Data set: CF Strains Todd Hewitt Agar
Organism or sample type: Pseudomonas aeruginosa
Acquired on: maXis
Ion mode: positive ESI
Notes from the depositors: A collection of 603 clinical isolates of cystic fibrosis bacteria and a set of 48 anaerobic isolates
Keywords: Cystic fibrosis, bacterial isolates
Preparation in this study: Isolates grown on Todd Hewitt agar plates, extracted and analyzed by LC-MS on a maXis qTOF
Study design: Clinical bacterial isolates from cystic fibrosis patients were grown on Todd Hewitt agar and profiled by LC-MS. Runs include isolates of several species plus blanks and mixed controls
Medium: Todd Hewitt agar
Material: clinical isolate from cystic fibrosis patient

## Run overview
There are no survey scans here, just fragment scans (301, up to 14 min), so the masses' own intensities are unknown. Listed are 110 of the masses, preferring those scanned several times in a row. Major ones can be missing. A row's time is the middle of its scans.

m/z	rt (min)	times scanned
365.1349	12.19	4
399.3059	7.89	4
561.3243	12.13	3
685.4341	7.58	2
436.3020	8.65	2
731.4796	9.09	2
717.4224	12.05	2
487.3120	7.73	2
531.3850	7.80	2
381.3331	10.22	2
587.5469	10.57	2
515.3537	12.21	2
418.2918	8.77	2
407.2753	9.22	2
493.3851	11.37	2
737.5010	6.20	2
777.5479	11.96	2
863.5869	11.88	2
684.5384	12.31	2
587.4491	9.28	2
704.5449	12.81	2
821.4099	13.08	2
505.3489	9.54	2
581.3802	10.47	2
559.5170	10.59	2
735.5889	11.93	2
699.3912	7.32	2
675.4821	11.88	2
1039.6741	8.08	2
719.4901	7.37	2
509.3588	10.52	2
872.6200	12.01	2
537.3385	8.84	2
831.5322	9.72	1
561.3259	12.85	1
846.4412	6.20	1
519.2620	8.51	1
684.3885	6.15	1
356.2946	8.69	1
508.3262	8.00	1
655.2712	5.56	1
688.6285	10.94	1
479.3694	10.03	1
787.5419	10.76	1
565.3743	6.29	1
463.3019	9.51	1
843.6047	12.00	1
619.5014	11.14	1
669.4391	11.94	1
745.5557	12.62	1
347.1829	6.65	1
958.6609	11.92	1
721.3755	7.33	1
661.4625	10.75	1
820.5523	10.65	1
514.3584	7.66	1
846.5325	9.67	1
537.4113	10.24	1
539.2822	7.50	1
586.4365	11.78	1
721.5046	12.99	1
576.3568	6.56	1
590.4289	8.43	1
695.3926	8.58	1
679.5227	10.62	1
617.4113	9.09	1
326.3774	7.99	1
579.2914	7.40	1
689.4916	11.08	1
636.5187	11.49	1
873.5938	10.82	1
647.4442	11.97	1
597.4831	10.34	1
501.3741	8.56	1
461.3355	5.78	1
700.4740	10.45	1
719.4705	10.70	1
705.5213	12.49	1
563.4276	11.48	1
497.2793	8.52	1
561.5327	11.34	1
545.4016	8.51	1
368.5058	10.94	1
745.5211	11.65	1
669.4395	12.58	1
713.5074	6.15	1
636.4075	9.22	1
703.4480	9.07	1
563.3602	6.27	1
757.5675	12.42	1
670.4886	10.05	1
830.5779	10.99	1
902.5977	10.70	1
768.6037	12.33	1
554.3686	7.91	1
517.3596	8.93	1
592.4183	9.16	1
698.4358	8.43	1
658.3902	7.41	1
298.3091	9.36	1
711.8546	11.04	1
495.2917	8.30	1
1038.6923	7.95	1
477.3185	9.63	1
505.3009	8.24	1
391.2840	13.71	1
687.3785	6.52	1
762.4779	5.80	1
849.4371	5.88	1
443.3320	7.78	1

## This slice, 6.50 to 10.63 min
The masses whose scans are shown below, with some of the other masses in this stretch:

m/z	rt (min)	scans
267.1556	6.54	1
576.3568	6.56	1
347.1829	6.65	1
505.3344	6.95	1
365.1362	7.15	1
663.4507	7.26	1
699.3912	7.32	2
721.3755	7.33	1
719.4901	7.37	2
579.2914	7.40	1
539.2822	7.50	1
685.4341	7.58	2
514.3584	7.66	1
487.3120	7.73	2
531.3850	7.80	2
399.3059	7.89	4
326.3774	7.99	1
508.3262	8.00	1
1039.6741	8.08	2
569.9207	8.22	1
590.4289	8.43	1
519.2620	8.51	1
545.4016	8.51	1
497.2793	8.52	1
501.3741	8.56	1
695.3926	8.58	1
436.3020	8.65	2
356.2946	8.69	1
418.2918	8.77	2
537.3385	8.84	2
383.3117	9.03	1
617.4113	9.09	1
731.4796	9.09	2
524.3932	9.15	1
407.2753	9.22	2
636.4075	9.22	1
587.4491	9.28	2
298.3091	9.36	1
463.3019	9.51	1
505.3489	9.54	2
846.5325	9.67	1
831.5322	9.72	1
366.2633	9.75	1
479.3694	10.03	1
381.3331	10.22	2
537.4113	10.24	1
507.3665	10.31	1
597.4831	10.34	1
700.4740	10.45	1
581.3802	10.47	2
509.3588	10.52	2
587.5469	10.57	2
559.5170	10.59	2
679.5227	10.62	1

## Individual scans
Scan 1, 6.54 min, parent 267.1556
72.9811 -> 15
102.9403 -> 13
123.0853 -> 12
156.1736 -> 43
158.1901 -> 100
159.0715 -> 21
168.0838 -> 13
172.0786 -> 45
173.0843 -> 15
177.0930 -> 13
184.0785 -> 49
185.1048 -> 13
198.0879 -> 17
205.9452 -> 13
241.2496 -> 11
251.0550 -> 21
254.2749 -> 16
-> No formula scored well. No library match.

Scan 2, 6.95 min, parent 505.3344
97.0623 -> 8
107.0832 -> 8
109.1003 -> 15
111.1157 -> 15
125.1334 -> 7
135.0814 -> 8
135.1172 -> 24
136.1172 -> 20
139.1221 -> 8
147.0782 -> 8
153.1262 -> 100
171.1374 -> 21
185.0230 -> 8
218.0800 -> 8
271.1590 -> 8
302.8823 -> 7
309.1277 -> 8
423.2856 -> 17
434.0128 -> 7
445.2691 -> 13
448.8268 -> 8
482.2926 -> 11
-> Tentatively Rha-C10-C10, CCCCCCCC(CC(=O)O)OC(=O)CC(CCCCCCC)OC1OC(C)C(O)C(O)C1O or a related isomer (C26H48O9, [M+H]+). (p = 0.67).
Annotated peaks:
109.1003 C8H13+
111.1157 C8H15+
125.1334 C9H17+
135.1172 C10H15+
153.1262 C10H17O+
171.1374 C10H19O2+
Possible structures for C26H48O9 [M+H]+ (probability):
Rha-C10-C10, CCCCCCCC(CC(=O)O)OC(=O)CC(CCCCCCC)OC1OC(C)C(O)C(O)C1O: 0.32
CCCCCCCCCCCC(CC(=O)OC(CCC)CC(=O)O)OC1OC(C)C(O)C(O)C1O: 0.04
none of these: 0.64

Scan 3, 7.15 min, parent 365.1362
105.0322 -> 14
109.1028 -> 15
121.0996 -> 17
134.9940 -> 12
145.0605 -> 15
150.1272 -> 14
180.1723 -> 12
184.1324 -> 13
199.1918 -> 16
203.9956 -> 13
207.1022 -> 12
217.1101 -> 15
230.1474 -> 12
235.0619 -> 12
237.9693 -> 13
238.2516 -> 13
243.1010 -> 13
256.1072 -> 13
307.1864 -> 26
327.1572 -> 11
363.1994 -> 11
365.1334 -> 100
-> Small ions: 150.1272 C10H16N+. No formula scored well. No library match.

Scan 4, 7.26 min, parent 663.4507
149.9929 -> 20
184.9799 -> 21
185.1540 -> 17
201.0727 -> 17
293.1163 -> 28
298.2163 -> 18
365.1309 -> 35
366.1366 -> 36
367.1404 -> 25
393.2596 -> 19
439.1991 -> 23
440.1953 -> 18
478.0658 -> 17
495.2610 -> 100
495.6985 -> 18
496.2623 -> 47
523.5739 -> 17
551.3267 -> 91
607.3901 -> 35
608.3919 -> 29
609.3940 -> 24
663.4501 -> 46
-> Tentatively Tris(2,4-di-tert-butylphenyl)phosphate, CC(C)(C)c1ccc(OP(=O)(Oc2ccc(C(C)(C)C)cc2C(C)(C)C)Oc2ccc(C(C)(C)C)cc2C(C)(C)C)c(C(C)(C)C)c1 or a related isomer (C42H63O4P, [M+H]+).

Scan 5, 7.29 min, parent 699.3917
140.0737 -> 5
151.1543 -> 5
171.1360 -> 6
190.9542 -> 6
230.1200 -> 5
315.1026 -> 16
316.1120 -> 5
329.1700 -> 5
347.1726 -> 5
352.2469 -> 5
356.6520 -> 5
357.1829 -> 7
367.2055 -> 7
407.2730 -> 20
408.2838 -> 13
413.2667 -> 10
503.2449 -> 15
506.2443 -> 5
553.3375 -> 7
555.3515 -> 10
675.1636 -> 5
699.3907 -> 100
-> Likely formula C34H60O13 ([M+Na]+, ion C34H60NaO13+). (p = 0.92). Class: Fatty Acyls. A better scan would help confirm this.
Annotated peaks:
171.1360 C10H19O2+
329.1700 C18H26NaO4+
407.2730 C22H40NaO5+
413.2667 C24H38NaO4+
699.3907 C34H60NaO13+ (precursor)
Possible structures for C34H60O13 [M+Na]+ (probability):
CCCCCCCC=CC(CC(=O)O)OC(=O)CC(CCCCCCC)OC1OC(C)C(O)C(O)C1OC1OC(C)C(O)C(O)C1O (in silico): 0.11
none of these: 0.89

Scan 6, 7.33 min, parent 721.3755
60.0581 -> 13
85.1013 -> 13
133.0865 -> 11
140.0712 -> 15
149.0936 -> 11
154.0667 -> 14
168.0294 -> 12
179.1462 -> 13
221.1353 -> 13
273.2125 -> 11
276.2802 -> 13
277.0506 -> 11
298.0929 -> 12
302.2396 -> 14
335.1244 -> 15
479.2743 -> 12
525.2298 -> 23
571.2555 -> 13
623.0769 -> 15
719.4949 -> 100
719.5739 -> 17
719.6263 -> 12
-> Comes out with scan 5, and the two masses fit one molecule, C34H60O13, as [M+Na]+ there and [M+2Na-H]+ here. Going by this scan only: Small ions: 140.0712 C7H10NO2+, 85.1013 C6H13+. No formula scored well. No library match.

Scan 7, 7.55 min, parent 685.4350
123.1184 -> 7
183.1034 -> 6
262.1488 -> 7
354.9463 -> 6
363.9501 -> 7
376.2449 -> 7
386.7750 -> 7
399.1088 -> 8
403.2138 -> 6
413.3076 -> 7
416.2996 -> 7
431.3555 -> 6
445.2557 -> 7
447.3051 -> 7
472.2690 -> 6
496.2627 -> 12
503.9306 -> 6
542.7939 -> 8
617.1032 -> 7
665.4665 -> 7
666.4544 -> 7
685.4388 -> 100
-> Ion formula C42H63NaO4P+; adduct and structure open. Another ion of the same compound would help confirm this.

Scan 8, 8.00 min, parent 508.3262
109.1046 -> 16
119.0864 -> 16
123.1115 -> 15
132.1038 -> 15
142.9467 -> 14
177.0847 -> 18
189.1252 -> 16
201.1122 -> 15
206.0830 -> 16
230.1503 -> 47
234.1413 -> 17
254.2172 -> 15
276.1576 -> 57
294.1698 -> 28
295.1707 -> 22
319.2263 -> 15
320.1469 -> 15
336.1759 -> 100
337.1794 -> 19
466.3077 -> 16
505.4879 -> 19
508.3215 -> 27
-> No formula scored well. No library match.

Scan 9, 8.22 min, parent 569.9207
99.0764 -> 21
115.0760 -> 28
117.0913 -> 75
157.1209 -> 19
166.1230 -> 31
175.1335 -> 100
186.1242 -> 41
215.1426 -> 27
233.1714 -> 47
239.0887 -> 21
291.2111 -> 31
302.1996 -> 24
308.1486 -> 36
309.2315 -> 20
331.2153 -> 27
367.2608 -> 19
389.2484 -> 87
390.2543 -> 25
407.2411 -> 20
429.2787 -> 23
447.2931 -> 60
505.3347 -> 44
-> Small ions: 166.1230 C10H16NO+, 115.0760 C6H11O2+. No formula scored well. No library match.

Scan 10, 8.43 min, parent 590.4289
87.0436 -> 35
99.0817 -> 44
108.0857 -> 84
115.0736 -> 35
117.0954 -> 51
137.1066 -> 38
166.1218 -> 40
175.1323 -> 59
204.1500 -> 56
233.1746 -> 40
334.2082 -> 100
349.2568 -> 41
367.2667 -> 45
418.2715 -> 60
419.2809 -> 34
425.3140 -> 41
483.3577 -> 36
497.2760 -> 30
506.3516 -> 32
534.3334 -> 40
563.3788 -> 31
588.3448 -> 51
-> Small ions: 137.1066 C8H13N2+, 87.0436 C4H7O2+. No formula scored well. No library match.

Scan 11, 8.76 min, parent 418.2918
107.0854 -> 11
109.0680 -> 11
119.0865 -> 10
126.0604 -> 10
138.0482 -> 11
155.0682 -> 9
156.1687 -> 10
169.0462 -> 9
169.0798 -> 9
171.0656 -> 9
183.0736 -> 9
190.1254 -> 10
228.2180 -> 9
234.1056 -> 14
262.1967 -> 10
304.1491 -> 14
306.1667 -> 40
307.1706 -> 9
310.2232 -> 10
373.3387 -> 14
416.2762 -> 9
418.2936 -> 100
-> Small ions: 107.0854 C8H11+. No formula scored well. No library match.

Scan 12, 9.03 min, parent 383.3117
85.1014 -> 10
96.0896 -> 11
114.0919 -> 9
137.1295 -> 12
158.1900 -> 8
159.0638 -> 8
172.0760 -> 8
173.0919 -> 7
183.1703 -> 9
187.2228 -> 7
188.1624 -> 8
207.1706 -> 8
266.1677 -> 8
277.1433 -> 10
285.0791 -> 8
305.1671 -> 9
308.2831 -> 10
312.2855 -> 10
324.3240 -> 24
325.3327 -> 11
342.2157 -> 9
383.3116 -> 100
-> Small ions: 158.1900 C10H24N+, 114.0919 C6H12NO+, 85.1014 C6H13+. No formula scored well. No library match.

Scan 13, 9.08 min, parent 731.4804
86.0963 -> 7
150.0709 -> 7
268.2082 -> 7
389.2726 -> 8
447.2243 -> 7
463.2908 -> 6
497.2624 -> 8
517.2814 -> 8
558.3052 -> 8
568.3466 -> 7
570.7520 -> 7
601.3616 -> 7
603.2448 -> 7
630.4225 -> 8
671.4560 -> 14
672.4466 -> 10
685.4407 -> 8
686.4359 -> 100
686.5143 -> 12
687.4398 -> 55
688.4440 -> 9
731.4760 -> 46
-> Mass differences fit C2H4O2 to 671.4560. Small ions: 86.0963 C5H12N+. No formula scored well. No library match.

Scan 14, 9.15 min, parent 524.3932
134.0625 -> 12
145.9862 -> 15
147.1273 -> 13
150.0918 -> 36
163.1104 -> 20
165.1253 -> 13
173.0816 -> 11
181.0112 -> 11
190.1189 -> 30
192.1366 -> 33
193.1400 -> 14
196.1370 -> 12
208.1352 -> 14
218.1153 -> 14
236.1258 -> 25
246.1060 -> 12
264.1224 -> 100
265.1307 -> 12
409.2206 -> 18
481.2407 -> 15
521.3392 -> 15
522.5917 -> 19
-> Small ions: 150.0918 C9H12NO+. No formula scored well. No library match.

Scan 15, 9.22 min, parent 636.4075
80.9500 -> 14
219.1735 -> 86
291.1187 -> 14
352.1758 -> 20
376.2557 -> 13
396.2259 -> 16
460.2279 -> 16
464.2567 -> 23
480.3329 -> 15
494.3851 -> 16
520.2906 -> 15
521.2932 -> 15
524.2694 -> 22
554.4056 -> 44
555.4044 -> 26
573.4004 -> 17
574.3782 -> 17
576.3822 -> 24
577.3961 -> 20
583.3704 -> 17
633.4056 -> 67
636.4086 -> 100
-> Mass differences fit C2H4O2 to 576.3822. No formula scored well. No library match.

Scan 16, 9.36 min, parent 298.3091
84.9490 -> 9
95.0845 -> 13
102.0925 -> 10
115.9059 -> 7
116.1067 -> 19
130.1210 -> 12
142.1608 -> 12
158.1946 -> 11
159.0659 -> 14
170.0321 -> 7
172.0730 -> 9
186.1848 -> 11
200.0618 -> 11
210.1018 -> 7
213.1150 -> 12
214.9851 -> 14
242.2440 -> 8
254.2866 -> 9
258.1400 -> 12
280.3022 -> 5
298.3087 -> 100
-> Likely formula C19H39NO ([M+H]+, ion C19H40NO+).

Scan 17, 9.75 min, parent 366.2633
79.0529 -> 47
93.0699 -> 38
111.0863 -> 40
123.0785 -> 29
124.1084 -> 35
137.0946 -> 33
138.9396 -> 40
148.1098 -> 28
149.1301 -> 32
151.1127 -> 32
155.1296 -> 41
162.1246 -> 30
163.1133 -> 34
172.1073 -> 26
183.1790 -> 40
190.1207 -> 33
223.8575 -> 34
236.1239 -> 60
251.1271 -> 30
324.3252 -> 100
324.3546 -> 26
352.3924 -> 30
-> Ion formula probably C21H36NO4+. Much of the strong signal is not assigned to this ion.

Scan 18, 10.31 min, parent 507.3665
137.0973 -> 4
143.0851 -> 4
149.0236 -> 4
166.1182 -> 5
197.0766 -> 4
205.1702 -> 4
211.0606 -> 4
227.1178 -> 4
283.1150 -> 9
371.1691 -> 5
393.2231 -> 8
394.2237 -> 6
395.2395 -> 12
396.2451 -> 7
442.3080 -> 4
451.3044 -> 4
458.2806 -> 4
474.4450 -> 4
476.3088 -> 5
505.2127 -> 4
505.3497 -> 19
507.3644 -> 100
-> Mass differences fit C4H8 to 451.3044. Small ions: 143.0851 C11H11+. No formula scored well. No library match.

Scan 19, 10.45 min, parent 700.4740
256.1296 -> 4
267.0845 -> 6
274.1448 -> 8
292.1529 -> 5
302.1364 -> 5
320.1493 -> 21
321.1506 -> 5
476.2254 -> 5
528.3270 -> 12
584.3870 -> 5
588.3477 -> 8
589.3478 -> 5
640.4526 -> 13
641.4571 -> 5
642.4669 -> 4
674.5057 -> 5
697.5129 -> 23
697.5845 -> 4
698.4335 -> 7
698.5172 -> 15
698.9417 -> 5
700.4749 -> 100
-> Mass differences fit C2H4O2 to 640.4526. No formula scored well. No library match.

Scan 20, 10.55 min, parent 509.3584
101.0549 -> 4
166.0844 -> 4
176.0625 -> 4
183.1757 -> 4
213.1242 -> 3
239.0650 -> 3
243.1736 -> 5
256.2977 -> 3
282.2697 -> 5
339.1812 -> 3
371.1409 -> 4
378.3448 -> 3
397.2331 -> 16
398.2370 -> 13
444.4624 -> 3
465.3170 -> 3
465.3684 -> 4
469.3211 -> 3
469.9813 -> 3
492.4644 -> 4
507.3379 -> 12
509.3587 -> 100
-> Mass differences fit CO2 to 465.3684. Formula candidates: C28H49N2O6+ 0.13. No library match.

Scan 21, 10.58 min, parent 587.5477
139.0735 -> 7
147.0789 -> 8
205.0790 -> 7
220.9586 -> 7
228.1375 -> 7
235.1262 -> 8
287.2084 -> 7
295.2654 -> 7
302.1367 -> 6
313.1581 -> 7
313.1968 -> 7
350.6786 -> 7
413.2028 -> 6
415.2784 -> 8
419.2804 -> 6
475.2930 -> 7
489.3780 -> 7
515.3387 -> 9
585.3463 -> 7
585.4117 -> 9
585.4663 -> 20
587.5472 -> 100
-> Ion formula probably C36H72N2NaO2+. Another ion of the same compound would help confirm this.

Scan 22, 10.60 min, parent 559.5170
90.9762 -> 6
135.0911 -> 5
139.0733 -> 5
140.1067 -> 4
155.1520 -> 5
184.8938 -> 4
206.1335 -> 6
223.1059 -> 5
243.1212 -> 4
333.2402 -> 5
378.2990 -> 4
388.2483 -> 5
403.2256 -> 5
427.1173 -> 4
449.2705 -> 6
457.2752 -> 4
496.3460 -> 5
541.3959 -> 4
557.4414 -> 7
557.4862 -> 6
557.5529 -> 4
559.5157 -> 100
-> Ion formula probably C34H68N2NaO2+. Another ion of the same compound would help confirm this.

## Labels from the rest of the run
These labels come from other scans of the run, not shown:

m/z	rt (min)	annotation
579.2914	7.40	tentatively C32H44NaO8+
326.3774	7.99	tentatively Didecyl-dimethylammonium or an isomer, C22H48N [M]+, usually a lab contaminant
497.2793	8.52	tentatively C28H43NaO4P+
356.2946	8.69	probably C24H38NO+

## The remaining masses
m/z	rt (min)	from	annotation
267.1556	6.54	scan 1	unknown
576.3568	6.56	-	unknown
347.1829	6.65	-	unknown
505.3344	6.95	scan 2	tentatively Rha-C10-C10 or an isomer, C26H48O9 [M+H]+
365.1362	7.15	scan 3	unknown
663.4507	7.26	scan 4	tentatively Tris(2,4-di-tert-butylphenyl)phosphate or an isomer, C42H63O4P [M+H]+, usually a lab contaminant
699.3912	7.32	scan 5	probably C34H60O13 [M+Na]+
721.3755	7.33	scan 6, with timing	probably [M+2Na-H]+ of the molecule that gives 699.3912 (C34H60O13)
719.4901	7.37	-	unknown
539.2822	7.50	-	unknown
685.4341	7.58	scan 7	probably C42H63NaO4P+
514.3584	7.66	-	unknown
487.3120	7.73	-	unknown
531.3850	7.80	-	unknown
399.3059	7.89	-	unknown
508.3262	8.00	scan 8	unknown
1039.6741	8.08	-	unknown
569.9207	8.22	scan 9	unknown
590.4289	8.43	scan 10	unknown
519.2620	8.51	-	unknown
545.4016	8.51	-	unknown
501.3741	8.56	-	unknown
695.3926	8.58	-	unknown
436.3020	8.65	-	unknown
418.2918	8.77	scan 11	unknown
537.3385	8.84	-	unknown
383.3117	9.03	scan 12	unknown
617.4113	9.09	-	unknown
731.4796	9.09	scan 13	unknown
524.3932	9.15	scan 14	unknown
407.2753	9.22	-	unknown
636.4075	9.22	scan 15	unknown
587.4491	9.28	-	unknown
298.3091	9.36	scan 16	probably C19H39NO [M+H]+
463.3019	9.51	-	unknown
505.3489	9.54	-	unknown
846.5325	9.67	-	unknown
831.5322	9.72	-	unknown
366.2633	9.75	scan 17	tentatively C21H36NO4+ (the spectrum may be mixed)
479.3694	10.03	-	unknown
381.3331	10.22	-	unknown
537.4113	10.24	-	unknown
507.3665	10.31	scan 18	unknown
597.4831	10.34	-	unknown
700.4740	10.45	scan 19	unknown
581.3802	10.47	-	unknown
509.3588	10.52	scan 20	unknown
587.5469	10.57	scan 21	tentatively C36H72N2NaO2+
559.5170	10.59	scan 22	tentatively C34H68N2NaO2+
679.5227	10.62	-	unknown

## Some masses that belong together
- At 7.32 min, 2 masses probably come from one molecule, C34H60O13: 699.3912 [M+Na]+ and 721.3755 [M+2Na-H]+.